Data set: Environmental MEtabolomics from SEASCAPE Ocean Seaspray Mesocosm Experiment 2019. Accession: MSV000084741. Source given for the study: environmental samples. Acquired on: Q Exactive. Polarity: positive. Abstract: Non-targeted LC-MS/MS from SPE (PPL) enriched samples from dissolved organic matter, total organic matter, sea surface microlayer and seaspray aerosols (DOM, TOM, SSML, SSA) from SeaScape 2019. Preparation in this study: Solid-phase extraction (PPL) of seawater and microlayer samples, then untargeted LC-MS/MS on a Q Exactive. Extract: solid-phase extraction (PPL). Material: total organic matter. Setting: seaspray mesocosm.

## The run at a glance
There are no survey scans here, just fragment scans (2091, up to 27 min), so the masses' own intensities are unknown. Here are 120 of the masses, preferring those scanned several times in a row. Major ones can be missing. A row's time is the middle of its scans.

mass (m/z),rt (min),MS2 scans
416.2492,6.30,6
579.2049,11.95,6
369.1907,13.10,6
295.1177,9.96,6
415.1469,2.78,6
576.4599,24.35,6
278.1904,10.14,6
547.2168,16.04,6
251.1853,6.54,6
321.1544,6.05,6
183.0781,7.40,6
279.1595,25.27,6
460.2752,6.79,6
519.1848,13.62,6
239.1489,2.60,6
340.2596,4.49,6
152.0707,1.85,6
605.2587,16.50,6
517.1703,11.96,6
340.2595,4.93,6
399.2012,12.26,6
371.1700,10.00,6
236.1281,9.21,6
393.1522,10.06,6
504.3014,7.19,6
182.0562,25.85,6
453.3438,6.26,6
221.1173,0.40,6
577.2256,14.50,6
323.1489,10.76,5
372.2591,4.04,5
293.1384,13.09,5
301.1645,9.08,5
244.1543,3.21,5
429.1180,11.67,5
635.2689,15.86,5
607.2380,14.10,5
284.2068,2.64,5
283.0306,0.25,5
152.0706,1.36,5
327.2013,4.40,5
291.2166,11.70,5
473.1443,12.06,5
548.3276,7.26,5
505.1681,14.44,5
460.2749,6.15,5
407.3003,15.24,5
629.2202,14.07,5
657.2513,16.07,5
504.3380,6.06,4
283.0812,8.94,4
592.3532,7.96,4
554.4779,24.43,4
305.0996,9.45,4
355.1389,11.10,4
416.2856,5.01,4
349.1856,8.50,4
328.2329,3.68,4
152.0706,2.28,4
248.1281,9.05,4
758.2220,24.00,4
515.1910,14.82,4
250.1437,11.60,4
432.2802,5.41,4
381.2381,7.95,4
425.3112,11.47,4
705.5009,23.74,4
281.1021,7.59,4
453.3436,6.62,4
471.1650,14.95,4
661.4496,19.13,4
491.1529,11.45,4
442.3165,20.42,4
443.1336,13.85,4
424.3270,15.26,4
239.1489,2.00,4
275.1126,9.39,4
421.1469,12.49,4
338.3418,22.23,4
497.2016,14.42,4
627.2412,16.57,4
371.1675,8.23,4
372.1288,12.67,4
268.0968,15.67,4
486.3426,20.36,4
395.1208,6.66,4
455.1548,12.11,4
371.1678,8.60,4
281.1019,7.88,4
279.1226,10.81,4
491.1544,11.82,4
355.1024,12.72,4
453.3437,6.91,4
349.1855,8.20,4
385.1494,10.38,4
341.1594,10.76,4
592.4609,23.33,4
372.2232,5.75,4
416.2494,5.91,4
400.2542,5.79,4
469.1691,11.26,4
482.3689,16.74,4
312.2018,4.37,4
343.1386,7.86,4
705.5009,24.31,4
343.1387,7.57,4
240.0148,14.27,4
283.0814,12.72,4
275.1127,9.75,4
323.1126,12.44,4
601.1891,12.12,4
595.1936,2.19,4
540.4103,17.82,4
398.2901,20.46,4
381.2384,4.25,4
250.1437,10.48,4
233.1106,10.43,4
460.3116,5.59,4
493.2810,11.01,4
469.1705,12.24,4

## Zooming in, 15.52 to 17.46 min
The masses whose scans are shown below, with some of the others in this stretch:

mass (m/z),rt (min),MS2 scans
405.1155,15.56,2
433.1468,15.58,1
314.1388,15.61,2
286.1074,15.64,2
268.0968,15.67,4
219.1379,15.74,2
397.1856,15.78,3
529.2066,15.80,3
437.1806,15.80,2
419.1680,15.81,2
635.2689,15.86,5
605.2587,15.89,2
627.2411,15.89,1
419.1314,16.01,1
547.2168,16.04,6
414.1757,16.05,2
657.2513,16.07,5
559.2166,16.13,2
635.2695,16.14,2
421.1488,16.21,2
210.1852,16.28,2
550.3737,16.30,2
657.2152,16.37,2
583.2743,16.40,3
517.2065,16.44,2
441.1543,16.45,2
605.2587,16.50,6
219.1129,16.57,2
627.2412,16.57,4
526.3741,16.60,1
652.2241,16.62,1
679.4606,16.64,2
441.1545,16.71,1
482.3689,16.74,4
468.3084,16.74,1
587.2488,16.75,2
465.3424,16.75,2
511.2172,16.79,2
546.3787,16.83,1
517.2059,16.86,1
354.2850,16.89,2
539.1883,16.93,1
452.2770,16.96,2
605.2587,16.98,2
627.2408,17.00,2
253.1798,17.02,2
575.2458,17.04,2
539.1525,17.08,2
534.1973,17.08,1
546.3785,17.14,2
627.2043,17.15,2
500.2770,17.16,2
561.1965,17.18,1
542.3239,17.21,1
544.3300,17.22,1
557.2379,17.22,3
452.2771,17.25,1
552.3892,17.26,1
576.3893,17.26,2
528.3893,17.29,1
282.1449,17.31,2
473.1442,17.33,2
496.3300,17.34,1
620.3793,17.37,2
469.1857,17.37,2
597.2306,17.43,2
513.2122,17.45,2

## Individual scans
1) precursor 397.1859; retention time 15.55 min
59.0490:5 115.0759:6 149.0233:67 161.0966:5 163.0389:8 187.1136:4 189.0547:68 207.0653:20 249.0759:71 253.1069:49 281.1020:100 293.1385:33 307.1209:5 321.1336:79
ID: Ion C20H29O8+, likely [M+H]+ of C20H28O8; structure open. Confidence 0.72.

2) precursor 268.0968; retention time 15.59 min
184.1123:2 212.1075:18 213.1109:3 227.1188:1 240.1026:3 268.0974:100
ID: Composition C16H14NO3+; not identified further. Confidence 0.99. Class: Coumarins and derivatives.

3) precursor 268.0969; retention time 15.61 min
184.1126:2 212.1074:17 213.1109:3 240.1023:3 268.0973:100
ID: Composition C16H14NO3+; not identified further. Confidence 0.99. Class: Coumarins and derivatives.

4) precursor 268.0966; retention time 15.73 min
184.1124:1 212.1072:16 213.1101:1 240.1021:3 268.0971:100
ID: Composition C16H14NO3+; not identified further. Confidence 0.99. Class: Coumarins and derivatives.

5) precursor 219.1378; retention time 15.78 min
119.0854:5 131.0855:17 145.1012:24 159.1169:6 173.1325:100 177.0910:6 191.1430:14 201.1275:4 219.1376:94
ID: Composition C14H19O2+; not identified further. Confidence 1.00.

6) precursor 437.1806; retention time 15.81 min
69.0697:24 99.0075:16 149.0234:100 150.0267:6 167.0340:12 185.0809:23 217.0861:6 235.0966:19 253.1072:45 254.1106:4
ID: Composition C22H29O9+; not identified further. Confidence 0.94.
Chance of each structure for C22H28O9 [M+H]+:
- CC(C)(CO)COC(=O)c1ccc(C(=O)OCC(C)(C)COC(=O)C=CC(=O)O)cc1 (in silico) 0.13
- not listed 0.87

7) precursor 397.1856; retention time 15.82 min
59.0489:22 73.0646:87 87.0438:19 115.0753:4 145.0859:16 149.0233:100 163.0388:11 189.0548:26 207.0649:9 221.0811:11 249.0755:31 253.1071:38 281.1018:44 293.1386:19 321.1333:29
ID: Ion C20H29O8+, likely [M+H]+ of C20H28O8; structure open. Confidence 0.72.

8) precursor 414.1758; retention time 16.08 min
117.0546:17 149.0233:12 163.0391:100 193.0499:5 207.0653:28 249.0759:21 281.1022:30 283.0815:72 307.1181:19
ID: Ion C19H28NO9+, likely [M+NH4]+ of C19H24O9; structure open. Confidence 0.90.

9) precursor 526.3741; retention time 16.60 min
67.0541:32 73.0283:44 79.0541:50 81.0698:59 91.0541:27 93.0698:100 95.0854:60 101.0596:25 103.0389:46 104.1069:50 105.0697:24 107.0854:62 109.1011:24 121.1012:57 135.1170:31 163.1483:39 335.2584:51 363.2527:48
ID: Tentative composition C29H52NO7+. Confidence 0.59.

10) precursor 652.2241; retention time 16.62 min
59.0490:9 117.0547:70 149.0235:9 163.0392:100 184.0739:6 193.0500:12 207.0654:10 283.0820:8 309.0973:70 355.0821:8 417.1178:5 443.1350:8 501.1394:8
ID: Ion C30H38NO15+, likely [M+NH4]+ of C30H34O15; structure open. Confidence 0.99. Class: Carboxylic acids and derivatives.

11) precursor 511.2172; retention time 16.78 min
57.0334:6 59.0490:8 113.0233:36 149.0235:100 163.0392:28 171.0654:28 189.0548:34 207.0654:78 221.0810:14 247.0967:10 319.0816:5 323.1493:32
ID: Composition C25H35O11+; not identified further. This ion alone may not settle the call. Confidence 0.92.

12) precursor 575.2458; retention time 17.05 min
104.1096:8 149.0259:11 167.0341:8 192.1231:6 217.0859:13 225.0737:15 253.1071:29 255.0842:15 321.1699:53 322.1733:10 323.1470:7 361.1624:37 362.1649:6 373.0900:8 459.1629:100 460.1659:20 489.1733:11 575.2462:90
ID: Ion C28H40NaO11+, likely [M+Na]+ of C28H40O11; structure open. Confidence 0.95.

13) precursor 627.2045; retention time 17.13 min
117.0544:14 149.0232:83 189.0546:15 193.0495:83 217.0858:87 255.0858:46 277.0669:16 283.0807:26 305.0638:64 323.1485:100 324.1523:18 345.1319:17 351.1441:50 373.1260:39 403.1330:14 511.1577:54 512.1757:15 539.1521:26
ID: Ion C30H36NaO13+, likely [M+Na]+ of C30H36O13; structure open. Confidence 0.81.

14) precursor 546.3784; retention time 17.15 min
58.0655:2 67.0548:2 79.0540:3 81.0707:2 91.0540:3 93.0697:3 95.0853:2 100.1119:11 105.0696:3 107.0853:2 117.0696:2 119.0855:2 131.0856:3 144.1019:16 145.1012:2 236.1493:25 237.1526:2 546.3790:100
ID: Fragments are those of a lyso-DGTS or lyso-DGTA betaine lipid. Mass fits LDGTS 22:6, C32H51NO6, as [M+H]+.

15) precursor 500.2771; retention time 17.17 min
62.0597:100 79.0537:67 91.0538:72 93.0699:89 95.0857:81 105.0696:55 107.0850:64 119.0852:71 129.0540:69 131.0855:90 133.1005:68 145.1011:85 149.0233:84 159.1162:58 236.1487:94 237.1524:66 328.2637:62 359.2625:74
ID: Likely the lipid LPE 20:5 (C25H42NO7P, [M+H]+). Confidence 0.79.

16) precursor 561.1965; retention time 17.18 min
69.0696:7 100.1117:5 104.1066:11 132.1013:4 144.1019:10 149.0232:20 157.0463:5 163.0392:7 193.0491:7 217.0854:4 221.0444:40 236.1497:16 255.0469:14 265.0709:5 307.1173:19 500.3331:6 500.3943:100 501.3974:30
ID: Composition C28H33O12+; not identified further. A better scan would help confirm this.

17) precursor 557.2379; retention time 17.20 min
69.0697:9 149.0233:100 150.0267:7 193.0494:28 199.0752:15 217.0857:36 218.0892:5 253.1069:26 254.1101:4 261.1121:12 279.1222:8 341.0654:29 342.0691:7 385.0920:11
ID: Tentative composition C30H37O10+. Confidence 0.57.

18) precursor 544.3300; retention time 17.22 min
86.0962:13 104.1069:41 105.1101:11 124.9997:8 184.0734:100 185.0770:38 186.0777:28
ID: Tentative composition C28H49NO7P+. What was isolated is the M+2 isotope of that ion. Confidence 0.55.

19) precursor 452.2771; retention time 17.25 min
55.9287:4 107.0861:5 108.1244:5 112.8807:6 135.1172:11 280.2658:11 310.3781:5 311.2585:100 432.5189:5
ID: LPE 16:1, C21H42NO7P, [M+H]+; lysophosphatidylethanolamine by its class-specific fragments.

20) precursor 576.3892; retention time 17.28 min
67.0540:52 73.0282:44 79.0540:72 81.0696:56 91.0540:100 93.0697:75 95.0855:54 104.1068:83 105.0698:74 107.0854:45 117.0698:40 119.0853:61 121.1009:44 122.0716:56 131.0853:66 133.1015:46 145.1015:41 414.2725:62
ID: Composition C33H54NO7+; not identified further. Confidence 0.91.

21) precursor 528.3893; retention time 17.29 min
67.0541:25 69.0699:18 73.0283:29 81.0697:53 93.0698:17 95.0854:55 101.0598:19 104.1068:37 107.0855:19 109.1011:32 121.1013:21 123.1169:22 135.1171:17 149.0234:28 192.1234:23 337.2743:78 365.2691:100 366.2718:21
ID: Composition C29H54NO7+; not identified further. Confidence 0.93. Class: Fatty Acyls.

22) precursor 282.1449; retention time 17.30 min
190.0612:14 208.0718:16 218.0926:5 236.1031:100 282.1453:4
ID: Losses from the precursor: C2H6O to 236.1031. Tentatively CCOC(=O)C(=CNc1cc(C)nn1C)C(=O)OCC (C13H19N3O4, [M+H]+). Confidence 0.52.
Chance of each structure for C13H19N3O4 [M+H]+:
- CCOC(=O)C(=CNc1cc(C)nn1C)C(=O)OCC 0.52
- CCOC(=O)C(=CNc1ccnn1CC)C(=O)OCC 0.06
- CCOC(=O)Nc1cc(NC(=O)OCC)c(C)nc1C 0.05
- not listed 0.37

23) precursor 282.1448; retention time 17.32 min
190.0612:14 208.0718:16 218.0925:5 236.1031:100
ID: Losses from the precursor: C2H6O to 236.1031. Tentatively CCOC(=O)C(=CNc1cc(C)nn1C)C(=O)OCC (C13H19N3O4, [M+H]+). Confidence 0.52.
Chance of each structure for C13H19N3O4 [M+H]+:
- CCOC(=O)C(=CNc1cc(C)nn1C)C(=O)OCC 0.52
- CCOC(=O)C(=CNc1ccnn1CC)C(=O)OCC 0.06
- CCOC(=O)Nc1cc(NC(=O)OCC)c(C)nc1C 0.05
- not listed 0.37

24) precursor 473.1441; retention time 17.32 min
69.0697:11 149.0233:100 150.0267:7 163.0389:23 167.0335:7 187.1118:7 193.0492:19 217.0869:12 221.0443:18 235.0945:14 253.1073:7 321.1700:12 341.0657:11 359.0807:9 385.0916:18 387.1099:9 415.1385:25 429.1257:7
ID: Ion C24H25O10+, likely [M+H]+ of C24H24O10; structure open. Confidence 0.71.
Chance of each structure for C24H24O10 [M+H]+:
- O=C1OCCOCCOC(=O)c2ccc(cc2)C(=O)OCCOCCOC(=O)c2ccc1cc2 0.41
- O=C1OCCOCCOC(=O)c2ccccc2C(=O)OCCOCCOC(=O)c2ccccc21 0.10
- not listed 0.49

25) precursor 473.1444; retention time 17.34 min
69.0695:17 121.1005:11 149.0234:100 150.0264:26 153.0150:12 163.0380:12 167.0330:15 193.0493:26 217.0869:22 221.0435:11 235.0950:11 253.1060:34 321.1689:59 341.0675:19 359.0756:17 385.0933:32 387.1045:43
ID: Tentative composition C24H25O10+. A better scan would help confirm this.

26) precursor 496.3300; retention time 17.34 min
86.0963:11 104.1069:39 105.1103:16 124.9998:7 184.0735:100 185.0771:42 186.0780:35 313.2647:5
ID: By mass alone: 104.1069 C5H14NO+, 86.0963 C5H12N+. No formula scored well. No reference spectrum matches.

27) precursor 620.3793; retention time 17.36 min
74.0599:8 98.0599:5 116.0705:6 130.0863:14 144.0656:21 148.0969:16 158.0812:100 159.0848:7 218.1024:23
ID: By mass alone: 158.0812 C7H12NO3+, 148.0969 C6H14NO3+, 144.0656 C6H10NO3+, 130.0863 C6H12NO2+, 74.0599 C3H8NO+. Formula candidates: C34H54NO9+ 0.82. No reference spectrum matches.

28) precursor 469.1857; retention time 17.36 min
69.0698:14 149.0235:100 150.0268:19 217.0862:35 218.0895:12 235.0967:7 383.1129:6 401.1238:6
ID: Tentative composition C26H29O8+. Confidence 0.58.

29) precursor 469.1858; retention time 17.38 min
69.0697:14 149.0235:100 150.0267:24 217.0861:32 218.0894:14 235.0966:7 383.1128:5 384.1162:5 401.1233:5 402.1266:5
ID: Tentative composition C26H29O8+. Confidence 0.58.

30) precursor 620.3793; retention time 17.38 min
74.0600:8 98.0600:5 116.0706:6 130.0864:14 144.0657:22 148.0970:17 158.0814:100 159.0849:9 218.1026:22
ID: By mass alone: 158.0814 C7H12NO3+, 148.0970 C6H14NO3+, 144.0657 C6H10NO3+, 130.0864 C6H12NO2+, 74.0600 C3H8NO+. Formula candidates: C34H54NO9+ 0.74. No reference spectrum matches.

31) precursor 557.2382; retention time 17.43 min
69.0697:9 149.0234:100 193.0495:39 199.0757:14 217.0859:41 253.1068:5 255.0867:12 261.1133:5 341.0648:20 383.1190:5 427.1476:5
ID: Tentative composition C30H37O10+. Confidence 0.57.

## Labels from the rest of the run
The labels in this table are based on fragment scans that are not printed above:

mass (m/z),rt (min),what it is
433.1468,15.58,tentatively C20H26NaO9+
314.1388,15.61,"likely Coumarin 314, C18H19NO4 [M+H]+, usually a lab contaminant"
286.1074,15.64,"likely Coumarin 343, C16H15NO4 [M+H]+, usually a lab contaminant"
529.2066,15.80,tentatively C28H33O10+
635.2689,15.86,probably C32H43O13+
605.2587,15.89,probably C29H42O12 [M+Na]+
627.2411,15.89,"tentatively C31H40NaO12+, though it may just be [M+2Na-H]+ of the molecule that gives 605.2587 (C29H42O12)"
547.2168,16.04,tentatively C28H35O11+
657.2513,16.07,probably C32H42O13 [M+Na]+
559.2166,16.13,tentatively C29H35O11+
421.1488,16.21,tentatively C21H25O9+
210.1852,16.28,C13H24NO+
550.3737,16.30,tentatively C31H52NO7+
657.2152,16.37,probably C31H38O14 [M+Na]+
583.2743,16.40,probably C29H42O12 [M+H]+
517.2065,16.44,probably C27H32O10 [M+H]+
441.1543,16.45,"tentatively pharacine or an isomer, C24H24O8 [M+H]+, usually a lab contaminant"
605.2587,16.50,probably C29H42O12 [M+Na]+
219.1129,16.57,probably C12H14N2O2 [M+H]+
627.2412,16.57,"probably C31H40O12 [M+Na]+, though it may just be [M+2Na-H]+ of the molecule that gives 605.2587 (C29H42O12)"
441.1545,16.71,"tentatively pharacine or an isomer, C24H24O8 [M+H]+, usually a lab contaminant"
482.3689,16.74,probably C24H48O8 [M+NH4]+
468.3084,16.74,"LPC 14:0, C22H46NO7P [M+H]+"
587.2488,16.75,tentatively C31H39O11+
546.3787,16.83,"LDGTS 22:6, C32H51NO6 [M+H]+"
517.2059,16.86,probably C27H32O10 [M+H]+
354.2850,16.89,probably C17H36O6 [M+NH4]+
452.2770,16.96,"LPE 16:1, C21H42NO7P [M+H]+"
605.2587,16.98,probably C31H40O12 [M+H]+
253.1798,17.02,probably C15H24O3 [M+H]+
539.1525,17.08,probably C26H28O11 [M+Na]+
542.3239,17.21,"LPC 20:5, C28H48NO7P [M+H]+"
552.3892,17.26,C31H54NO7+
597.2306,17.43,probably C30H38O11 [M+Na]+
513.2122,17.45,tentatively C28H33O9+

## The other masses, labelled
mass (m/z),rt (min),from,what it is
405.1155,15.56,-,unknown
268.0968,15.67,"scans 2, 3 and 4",C16H14NO3+
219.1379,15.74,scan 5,C14H19O2+
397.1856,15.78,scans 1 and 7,probably C20H28O8 [M+H]+
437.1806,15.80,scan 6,C22H29O9+
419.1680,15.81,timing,probably [M+Na]+ of the molecule that gives 397.1856 (C20H28O8)
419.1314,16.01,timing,probably [M+Na]+ of the molecule that gives 414.1757 (C19H24O9)
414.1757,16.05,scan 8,probably C19H24O9 [M+NH4]+
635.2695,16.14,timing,probably [M+H]+ of the molecule that gives 657.2513 (C32H42O13)
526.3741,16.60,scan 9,tentatively C29H52NO7+
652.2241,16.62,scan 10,probably C30H34O15 [M+NH4]+
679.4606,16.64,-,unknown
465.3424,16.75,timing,probably [M+H]+ of the molecule that gives 482.3689 (C24H48O8)
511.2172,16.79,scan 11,probably C25H35O11+
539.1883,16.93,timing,probably [M+Na]+ of the molecule that gives 517.2059 (C27H32O10)
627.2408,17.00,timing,probably [M+Na]+ of the molecule that gives 605.2587 (C31H40O12)
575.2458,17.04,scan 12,probably C28H40O11 [M+Na]+
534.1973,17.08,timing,probably [M+NH4]+ of the molecule that gives 539.1525 (C26H28O11)
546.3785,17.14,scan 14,"LDGTS 22:6, C32H51NO6 [M+H]+"
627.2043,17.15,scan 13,probably C30H36O13 [M+Na]+
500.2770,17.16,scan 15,"likely LPE 20:5, C25H42NO7P [M+H]+"
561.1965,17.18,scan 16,probably C28H33O12+
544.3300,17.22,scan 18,perhaps an isotope peak of C28H49NO7P+
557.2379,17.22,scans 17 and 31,tentatively C30H37O10+
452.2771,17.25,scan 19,"LPE 16:1, C21H42NO7P [M+H]+"
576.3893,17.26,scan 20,C33H54NO7+
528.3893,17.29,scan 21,C29H54NO7+
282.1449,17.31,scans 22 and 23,"tentatively CCOC(=O)C(=CNc1cc(C)nn1C)C(=O)OCC, C13H19N3O4 [M+H]+"
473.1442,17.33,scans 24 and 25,probably C24H24O10 [M+H]+
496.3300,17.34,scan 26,unknown
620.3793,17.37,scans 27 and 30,unknown
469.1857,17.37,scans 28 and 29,tentatively C26H29O8+

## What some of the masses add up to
- At 15.78 min, 2 masses probably come from one molecule, C20H28O8: 397.1856 [M+H]+ and 419.1680 [M+Na]+.
- At 16.05 min, 2 masses probably come from one molecule, C19H24O9: 414.1757 [M+NH4]+ and 419.1314 [M+Na]+.
- At 16.07 min, 2 masses probably come from one molecule, C32H42O13: 657.2513 [M+Na]+ and 635.2695 [M+H]+.
- At 16.74 min, 2 masses probably come from one molecule, C24H48O8: 482.3689 [M+NH4]+ and 465.3424 [M+H]+.
- At 16.86 min, 2 masses probably come from one molecule, C27H32O10: 517.2059 [M+H]+ and 539.1883 [M+Na]+.
- At 16.98 min, 2 masses probably come from one molecule, C31H40O12: 605.2587 [M+H]+ and 627.2408 [M+Na]+.
- At 17.08 min, 2 masses probably come from one molecule, C26H28O11: 539.1525 [M+Na]+ and 534.1973 [M+NH4]+.